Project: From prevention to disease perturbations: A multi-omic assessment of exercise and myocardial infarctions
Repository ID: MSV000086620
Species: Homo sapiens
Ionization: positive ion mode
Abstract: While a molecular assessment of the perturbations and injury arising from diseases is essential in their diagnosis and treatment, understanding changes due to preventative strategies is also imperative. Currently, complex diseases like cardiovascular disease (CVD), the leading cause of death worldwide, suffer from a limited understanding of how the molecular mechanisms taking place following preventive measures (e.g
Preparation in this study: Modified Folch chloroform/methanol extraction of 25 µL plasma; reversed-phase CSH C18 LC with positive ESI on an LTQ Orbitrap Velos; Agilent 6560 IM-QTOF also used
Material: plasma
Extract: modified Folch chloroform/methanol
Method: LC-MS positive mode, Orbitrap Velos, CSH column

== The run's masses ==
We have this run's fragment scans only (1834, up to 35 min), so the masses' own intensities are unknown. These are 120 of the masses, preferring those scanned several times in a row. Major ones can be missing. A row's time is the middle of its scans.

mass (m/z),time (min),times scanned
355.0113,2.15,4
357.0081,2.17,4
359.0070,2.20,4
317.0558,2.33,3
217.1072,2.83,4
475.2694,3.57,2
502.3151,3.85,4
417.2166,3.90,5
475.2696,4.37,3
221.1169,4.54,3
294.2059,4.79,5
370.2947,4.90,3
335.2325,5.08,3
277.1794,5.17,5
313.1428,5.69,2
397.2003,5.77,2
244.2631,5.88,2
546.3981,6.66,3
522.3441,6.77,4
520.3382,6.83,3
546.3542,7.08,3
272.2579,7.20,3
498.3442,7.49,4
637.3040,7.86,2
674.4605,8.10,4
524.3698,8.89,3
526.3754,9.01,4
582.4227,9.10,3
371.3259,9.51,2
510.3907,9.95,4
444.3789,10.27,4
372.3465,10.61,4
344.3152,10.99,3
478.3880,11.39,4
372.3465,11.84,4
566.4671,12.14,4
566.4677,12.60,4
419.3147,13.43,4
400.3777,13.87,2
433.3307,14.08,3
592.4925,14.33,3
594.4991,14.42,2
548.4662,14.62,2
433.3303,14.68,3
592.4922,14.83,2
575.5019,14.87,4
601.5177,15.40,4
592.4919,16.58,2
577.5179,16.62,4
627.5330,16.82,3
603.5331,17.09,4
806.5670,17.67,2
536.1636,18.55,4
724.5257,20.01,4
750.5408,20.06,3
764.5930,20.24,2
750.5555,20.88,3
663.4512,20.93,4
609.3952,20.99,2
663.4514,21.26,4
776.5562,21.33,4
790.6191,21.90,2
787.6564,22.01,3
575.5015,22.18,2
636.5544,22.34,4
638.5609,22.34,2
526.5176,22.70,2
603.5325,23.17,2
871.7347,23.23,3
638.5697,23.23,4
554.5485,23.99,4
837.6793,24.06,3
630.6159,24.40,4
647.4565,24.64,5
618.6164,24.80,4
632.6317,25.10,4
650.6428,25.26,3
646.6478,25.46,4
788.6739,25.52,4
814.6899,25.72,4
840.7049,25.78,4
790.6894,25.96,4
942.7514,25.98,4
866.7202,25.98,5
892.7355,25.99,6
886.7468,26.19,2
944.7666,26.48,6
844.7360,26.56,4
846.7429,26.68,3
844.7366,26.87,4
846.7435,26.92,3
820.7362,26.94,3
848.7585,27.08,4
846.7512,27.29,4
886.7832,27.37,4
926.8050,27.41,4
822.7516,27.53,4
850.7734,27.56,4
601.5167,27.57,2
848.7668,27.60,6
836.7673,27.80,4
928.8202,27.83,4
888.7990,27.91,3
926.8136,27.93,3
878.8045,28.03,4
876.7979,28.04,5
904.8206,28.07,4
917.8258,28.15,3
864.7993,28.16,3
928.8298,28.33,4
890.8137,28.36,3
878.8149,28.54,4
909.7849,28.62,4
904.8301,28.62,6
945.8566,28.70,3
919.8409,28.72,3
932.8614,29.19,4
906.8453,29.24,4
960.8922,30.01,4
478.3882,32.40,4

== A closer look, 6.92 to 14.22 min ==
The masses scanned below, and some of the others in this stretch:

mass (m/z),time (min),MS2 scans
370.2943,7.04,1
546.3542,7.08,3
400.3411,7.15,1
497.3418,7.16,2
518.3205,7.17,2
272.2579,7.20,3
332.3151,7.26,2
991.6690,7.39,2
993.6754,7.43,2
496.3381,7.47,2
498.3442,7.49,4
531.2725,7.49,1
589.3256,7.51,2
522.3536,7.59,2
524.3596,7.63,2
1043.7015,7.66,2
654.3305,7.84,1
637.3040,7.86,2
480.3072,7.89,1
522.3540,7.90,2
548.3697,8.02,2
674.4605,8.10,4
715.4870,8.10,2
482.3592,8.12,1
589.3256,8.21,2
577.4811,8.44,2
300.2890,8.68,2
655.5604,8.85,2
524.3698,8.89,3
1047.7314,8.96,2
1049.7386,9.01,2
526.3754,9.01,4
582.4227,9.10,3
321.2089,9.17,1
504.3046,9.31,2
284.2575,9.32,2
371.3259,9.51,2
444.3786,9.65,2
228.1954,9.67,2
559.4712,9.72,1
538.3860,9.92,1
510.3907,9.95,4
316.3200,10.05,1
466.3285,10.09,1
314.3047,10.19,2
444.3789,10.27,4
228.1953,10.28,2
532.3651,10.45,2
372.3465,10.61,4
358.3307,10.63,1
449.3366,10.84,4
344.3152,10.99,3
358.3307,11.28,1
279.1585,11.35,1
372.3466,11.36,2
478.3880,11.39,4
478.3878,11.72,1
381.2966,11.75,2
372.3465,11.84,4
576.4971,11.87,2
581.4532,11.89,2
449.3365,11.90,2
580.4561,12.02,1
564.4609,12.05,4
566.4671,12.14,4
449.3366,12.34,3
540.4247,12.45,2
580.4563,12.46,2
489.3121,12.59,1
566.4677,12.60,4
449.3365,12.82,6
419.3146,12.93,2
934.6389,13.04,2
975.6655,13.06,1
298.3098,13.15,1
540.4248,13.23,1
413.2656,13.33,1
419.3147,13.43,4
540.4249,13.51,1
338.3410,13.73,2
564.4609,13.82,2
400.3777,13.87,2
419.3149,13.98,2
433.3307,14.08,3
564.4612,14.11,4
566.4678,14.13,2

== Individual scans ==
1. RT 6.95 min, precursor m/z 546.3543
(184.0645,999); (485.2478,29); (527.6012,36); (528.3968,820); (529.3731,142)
Ion formula probably C28H53NO7P+. A better scan would help confirm this. Confidence 0.71.

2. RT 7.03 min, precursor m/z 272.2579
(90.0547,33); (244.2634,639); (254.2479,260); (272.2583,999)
C16H34NO2+; most likely C16H33NO2 as [M+H]+. No structure assigned. Confidence 0.84.
Annotated peaks:
- 90.0547 = C3H8NO2+ (C13H26 lost)
- 244.2634 = C15H34NO+ (CO lost)
- 254.2479 = C16H32NO+ (H2O lost)
- 272.2583 = precursor

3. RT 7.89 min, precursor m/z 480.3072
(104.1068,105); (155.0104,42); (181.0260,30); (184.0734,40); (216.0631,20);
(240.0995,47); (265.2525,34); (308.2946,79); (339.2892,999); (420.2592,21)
Fragments are those of a lysophosphatidylethanolamine. Mass fits LPE 18:1, C23H46NO7P, as [M+H]+.
Annotated peaks:
- 155.0104 = C3H8O5P+
- 240.0995 = C8H19NO5P+
- 308.2946 = C20H38NO+ (C3H9O6P lost)
- 339.2892 = C21H39O3+ (C2H8NO4P lost)

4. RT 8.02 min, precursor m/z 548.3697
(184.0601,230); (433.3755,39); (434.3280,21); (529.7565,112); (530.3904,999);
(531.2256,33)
Ion formula probably C28H55NO7P+. Much of the strong signal is not assigned to this ion.

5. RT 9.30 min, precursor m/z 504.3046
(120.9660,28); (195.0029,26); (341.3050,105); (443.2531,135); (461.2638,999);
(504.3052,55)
[M+Na]+ of LPE 18:0, C23H48NO7P; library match, given at the level the spectrum supports.
Annotated peaks:
- 195.0029 = C3H9NaO6P+
- 341.3050 = C21H41O3+ (C2H7NNaO4P lost)
- 443.2531 = C21H41NaO6P+ (C2H7NO lost)
- 461.2638 = C21H43NaO7P+ (C2H5N lost)
- 504.3052 = precursor

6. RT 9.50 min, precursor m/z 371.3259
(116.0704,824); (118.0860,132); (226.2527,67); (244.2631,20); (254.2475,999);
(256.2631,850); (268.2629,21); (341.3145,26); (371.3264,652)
Ion formula C21H43N2O3+; adduct and structure open. Confidence 0.93.
Annotated peaks:
- 116.0704 = C5H10NO2+
- 118.0860 = C5H12NO2+
- 226.2527 = C15H32N+ (C6H11NO3 lost)
- 254.2475 = C16H32NO+ (C5H11NO2 lost)
- 256.2631 = C16H34NO+ (C5H9NO2 lost)
- 371.3264 = precursor

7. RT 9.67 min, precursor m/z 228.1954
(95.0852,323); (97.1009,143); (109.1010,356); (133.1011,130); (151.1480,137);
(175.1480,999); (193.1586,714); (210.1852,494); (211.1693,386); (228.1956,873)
Ion formula C13H26NO2+; adduct and structure open. Confidence 1.00.
Annotated peaks:
- 95.0852 = C7H11+ (C6H15NO2 lost)
- 97.1009 = C7H13+ (C6H13NO2 lost)
- 109.1010 = C8H13+ (C5H13NO2 lost)
- 133.1011 = C10H13+
- 151.1480 = C11H19+ (C2H7NO2 lost)
- 175.1480 = C13H19+ (2 H2O + NH3 lost)
- 193.1586 = C13H21O+ (H2O + NH3 lost)
- 210.1852 = C13H24NO+ (H2O lost)
- 211.1693 = C13H23O2+ (NH3 lost)
- 228.1956 = precursor

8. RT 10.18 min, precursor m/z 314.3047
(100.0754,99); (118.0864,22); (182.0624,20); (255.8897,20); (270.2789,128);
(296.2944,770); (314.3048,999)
C19H40NO2+; most likely C19H39NO2 as [M+H]+. No structure assigned. Confidence 0.88.
Annotated peaks:
- 100.0754 = C5H10NO+
- 270.2789 = C17H36NO+ (C2H4O lost)
- 296.2944 = C19H38NO+ (H2O lost)
- 314.3048 = precursor

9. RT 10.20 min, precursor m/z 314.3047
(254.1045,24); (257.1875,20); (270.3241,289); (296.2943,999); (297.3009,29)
C19H40NO2+; most likely C19H39NO2 as [M+H]+. No structure assigned. Confidence 0.70.
Annotated peaks:
- 296.2943 = C19H38NO+ (H2O lost)

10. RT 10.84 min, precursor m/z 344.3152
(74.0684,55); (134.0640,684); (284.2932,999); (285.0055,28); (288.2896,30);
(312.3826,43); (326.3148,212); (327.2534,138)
Ion formula C20H42NO3+; adduct and structure open.

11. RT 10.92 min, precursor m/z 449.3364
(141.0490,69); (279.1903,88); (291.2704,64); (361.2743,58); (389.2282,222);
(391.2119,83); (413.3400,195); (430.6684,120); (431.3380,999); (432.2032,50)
Ion formula probably C26H45N2O4+. A better scan would help confirm this. Much of the strong signal is not assigned to this ion.

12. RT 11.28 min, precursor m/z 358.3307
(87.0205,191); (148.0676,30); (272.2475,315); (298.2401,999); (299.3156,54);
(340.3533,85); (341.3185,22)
Ion formula C21H44NO3+; adduct and structure open. A better scan would help confirm this.

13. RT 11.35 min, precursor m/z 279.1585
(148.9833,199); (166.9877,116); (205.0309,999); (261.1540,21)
Ion formula C16H23O4+; adduct and structure open. A better scan would help confirm this. Much of the strong signal is not assigned to this ion.

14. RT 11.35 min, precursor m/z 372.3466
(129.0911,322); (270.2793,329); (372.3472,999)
Ion formula C22H46NO3+; adduct and structure open. A better scan would help confirm this. Confidence 0.91.
Annotated peaks:
- 129.0911 = C7H13O2+
- 270.2793 = C17H36NO+ (C5H10O2 lost)
- 372.3472 = precursor

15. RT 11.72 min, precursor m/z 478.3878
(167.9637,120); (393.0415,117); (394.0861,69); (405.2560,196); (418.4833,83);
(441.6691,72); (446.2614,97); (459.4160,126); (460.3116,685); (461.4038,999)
Ion formula C29H52NO4+; adduct and structure open. A better scan would help confirm this. Much of the strong signal is not assigned to this ion.

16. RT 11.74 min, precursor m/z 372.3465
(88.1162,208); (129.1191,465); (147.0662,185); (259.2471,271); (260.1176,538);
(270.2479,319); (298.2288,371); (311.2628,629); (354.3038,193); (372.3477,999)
Ion formula probably C22H46NO3+. A better scan would help confirm this. Much of the strong signal is not assigned to this ion.

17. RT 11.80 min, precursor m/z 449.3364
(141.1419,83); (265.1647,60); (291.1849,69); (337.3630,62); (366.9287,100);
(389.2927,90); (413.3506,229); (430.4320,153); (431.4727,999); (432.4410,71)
Ion formula probably C26H45N2O4+. A better scan would help confirm this. Much of the strong signal is not assigned to this ion.

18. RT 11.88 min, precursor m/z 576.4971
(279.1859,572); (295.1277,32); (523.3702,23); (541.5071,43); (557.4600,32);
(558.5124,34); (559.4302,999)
Ion formula probably C36H66NO4+. A better scan would help confirm this. Much of the strong signal is not assigned to this ion.

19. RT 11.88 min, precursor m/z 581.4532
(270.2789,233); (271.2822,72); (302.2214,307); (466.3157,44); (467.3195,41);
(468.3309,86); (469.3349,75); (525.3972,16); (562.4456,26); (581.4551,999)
Ion formula probably C36H62NaO4+. This ion alone may not settle the call.

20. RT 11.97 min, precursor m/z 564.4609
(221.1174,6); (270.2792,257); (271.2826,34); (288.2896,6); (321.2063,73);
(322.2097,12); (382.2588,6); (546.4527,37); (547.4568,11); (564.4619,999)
Best formula C34H61NO5 as [M+H]+; not identified further.
Annotated peaks:
- 270.2792 = C17H36NO+
- 321.2063 = C19H29O4+
- 546.4527 = C34H60NO4+ (H2O lost)
- 564.4619 = precursor

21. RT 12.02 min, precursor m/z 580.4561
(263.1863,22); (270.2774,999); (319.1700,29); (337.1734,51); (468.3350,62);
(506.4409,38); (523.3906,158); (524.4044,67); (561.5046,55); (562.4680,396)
Ion formula C34H62NO6+; adduct and structure open. A better scan would help confirm this.

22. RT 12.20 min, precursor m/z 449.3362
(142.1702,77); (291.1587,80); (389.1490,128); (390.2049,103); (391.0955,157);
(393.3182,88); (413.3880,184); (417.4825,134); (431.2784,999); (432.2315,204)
Ion formula probably C26H45N2O4+. A better scan would help confirm this. Much of the strong signal is not assigned to this ion.

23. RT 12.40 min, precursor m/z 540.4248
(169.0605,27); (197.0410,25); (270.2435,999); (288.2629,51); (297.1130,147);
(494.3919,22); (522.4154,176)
Ion formula probably C31H58NO6+. Confidence 0.83.
Annotated peaks:
- 270.2435 = C16H32NO2+
- 522.4154 = C31H56NO5+ (H2O lost)

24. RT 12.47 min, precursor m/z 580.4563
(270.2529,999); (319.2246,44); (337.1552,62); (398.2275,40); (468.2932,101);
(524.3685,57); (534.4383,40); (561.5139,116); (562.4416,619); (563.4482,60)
Ion formula probably C34H62NO6+. A better scan would help confirm this.

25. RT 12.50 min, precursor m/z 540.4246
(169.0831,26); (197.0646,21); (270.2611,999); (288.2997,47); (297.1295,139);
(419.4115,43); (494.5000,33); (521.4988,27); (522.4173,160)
Ion formula probably C31H58NO6+.

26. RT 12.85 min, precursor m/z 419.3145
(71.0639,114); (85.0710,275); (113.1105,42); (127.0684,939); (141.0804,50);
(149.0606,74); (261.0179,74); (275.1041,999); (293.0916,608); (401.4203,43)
Ion formula probably C26H43O4+. A better scan would help confirm this. Much of the strong signal is not assigned to this ion.

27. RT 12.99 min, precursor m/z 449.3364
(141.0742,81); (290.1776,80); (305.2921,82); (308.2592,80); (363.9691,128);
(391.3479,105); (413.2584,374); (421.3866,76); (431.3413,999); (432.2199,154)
Ion formula C26H45N2O4+; adduct and structure open. A better scan would help confirm this. Much of the strong signal is not assigned to this ion.

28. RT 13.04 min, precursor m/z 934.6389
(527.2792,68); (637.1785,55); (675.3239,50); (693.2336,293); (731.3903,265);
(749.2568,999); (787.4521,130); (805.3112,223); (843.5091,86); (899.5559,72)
Ion formula probably C56H88NO10+. A better scan would help confirm this. Much of the strong signal is not assigned to this ion.

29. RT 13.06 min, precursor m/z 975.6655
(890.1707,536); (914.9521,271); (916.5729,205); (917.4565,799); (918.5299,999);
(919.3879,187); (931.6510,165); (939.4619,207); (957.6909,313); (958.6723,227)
Ion formula probably C58H91N2O10+. This ion alone may not settle the call. Much of the strong signal is not assigned to this ion.

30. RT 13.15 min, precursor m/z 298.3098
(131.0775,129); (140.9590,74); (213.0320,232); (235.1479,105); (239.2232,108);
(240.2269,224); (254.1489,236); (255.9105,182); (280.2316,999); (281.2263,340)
Ion formula probably C19H40NO+.

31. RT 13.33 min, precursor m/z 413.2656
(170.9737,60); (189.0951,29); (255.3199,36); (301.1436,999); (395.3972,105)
Ion formula C24H38NaO4+; adduct and structure open. A better scan would help confirm this.

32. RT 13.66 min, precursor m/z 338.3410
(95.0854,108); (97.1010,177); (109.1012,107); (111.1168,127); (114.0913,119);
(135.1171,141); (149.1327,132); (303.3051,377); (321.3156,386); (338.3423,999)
C22H43NO, seen as [M+H]+: FA 22:1 amide.
Annotated peaks:
- 97.1010 = C7H13+
- 109.1012 = C8H13+
- 111.1168 = C8H15+
- 114.0913 = C6H12NO+
- 135.1171 = C10H15+
- 149.1327 = C11H17+
- 303.3051 = C22H39+ (H2O + NH3 lost)
- 321.3156 = C22H41O+ (NH3 lost)
- 338.3423 = precursor

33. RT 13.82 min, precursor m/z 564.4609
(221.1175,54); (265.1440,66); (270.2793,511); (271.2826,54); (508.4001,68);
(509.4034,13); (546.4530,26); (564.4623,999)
Level 4: C34H61NO5 | [M+H]+.
Annotated peaks:
- 221.1175 = C13H17O3+
- 265.1440 = C15H21O4+
- 270.2793 = C17H36NO+
- 508.4001 = C30H54NO5+ (C4H8 lost)
- 546.4530 = C34H60NO4+ (H2O lost)
- 564.4623 = precursor

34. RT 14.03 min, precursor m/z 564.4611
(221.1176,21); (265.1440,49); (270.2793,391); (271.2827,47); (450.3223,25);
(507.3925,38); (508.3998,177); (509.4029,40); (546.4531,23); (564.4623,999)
Ion C34H62NO5+; neutral C34H61NO5, RDBE 5; structure open.
Annotated peaks:
- 221.1176 = C13H17O3+
- 265.1440 = C15H21O4+
- 270.2793 = C17H36NO+
- 450.3223 = C26H44NO5+ (C8H18 lost)
- 508.3998 = C30H54NO5+ (C4H8 lost)
- 546.4531 = C34H60NO4+ (H2O lost)
- 564.4623 = precursor

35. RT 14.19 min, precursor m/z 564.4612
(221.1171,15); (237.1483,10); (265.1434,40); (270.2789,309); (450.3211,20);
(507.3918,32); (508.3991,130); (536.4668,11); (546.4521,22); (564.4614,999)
C34H62NO5+ fits the precursor's mass; [M+H]+ of C34H61NO5. Structure not assigned.
Annotated peaks:
- 221.1171 = C13H17O3+
- 265.1434 = C15H21O4+
- 270.2789 = C17H36NO+
- 450.3211 = C26H44NO5+ (C8H18 lost)
- 507.3918 = C30H53NO5+•
- 508.3991 = C30H54NO5+ (C4H8 lost)
- 546.4521 = C34H60NO4+ (H2O lost)
- 564.4614 = precursor

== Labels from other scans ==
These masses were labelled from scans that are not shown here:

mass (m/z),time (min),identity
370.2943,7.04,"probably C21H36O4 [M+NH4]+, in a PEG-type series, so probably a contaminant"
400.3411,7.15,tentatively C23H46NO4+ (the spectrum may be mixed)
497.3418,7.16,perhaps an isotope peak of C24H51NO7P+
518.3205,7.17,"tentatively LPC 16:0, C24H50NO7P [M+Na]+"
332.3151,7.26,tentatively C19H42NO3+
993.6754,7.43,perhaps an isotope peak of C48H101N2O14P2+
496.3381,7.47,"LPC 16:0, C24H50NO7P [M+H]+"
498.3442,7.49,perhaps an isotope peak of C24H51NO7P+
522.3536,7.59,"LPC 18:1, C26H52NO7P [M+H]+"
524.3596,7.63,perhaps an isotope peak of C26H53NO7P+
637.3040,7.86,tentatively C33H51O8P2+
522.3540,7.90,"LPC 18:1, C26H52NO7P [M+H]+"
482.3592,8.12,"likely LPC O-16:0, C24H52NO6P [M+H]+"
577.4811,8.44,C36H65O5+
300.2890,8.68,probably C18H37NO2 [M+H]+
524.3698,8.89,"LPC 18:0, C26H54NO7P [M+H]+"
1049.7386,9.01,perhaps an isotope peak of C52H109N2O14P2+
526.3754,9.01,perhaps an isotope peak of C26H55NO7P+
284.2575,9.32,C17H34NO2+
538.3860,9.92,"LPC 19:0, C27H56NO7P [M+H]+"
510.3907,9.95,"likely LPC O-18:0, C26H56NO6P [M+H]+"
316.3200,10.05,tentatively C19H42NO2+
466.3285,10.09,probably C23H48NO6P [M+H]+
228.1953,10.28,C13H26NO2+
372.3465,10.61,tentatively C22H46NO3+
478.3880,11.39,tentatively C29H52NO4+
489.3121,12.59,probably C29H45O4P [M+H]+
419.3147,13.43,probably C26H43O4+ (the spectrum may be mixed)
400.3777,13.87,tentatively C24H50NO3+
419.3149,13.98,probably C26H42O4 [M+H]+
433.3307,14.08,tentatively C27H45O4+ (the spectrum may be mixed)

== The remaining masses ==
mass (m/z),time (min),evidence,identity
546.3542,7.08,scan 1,tentatively C28H53NO7P+
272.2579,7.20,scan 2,probably C16H33NO2 [M+H]+
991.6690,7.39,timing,probably [2M+H]+ of the molecule that gives 496.3381 (LPC 16:0)
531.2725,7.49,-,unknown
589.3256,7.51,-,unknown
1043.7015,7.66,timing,probably [2M+H]+ of the molecule that gives 522.3536 (LPC 18:1)
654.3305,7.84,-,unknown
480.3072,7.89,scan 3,"LPE 18:1, C23H46NO7P [M+H]+"
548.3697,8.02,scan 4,tentatively C28H55NO7P+ (the spectrum may be mixed)
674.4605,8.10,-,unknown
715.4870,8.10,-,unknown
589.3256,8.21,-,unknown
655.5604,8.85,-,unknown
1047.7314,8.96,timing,probably [2M+H]+ of the molecule that gives 524.3698 (LPC 18:0)
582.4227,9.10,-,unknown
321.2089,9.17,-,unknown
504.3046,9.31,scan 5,"putatively LPE 18:0, C23H48NO7P [M+Na]+"
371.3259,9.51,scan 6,C21H43N2O3+
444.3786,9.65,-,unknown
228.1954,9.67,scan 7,C13H26NO2+
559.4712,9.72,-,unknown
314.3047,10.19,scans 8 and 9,probably C19H39NO2 [M+H]+
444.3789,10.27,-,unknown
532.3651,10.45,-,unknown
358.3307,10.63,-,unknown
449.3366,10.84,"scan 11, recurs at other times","tentatively C26H45N2O4+ (the spectrum may be mixed) (perhaps background, or a peak's tail)"
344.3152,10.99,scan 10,probably C20H42NO3+
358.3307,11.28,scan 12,probably C21H44NO3+
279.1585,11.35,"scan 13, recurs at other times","probably C16H23O4+ (the spectrum may be mixed) (perhaps background, or a peak's tail)"
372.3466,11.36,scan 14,probably C22H46NO3+
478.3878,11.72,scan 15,probably C29H52NO4+ (the spectrum may be mixed)
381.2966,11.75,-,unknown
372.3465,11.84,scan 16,tentatively C22H46NO3+ (the spectrum may be mixed)
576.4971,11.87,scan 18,tentatively C36H66NO4+ (the spectrum may be mixed)
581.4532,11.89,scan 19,tentatively C36H62NaO4+
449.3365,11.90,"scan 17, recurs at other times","tentatively C26H45N2O4+ (the spectrum may be mixed) (perhaps background, or a peak's tail)"
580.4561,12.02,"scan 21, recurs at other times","probably C34H62NO6+ (perhaps background, or a peak's tail)"
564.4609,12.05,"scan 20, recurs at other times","probably C34H61NO5 [M+H]+ (perhaps background, or a peak's tail)"
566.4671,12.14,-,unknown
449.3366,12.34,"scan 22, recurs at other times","tentatively C26H45N2O4+ (the spectrum may be mixed) (perhaps background, or a peak's tail)"
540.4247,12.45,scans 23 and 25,tentatively C31H58NO6+
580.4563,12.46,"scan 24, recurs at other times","tentatively C34H62NO6+ (perhaps background, or a peak's tail)"
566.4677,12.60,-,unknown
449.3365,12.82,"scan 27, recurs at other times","probably C26H45N2O4+ (the spectrum may be mixed) (perhaps background, or a peak's tail)"
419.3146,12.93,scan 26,tentatively C26H43O4+ (the spectrum may be mixed)
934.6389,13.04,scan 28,tentatively C56H88NO10+ (the spectrum may be mixed)
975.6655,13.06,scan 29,tentatively C58H91N2O10+ (the spectrum may be mixed)
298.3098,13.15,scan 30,tentatively C19H40NO+
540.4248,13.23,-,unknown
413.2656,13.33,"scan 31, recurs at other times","probably C24H38NaO4+ (perhaps background, or a peak's tail)"
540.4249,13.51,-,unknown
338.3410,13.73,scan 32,"putatively FA 22:1 amide, C22H43NO [M+H]+, usually a lab contaminant"
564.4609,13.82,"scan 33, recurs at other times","probably C34H61NO5 [M+H]+ (perhaps background, or a peak's tail)"
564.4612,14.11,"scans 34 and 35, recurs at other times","probably C34H61NO5 [M+H]+ (perhaps background, or a peak's tail)"
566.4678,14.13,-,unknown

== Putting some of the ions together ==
- At 7.47 min, 2 masses probably come from one molecule, LPC 16:0 (C24H50NO7P): 496.3381 [M+H]+ and 991.6690 [2M+H]+.
- At 7.59 min, 2 masses probably come from one molecule, LPC 18:1 (C26H52NO7P): 522.3536 [M+H]+ and 1043.7015 [2M+H]+.
- At 8.89 min, 2 masses probably come from one molecule, LPC 18:0 (C26H54NO7P): 524.3698 [M+H]+ and 1047.7314 [2M+H]+.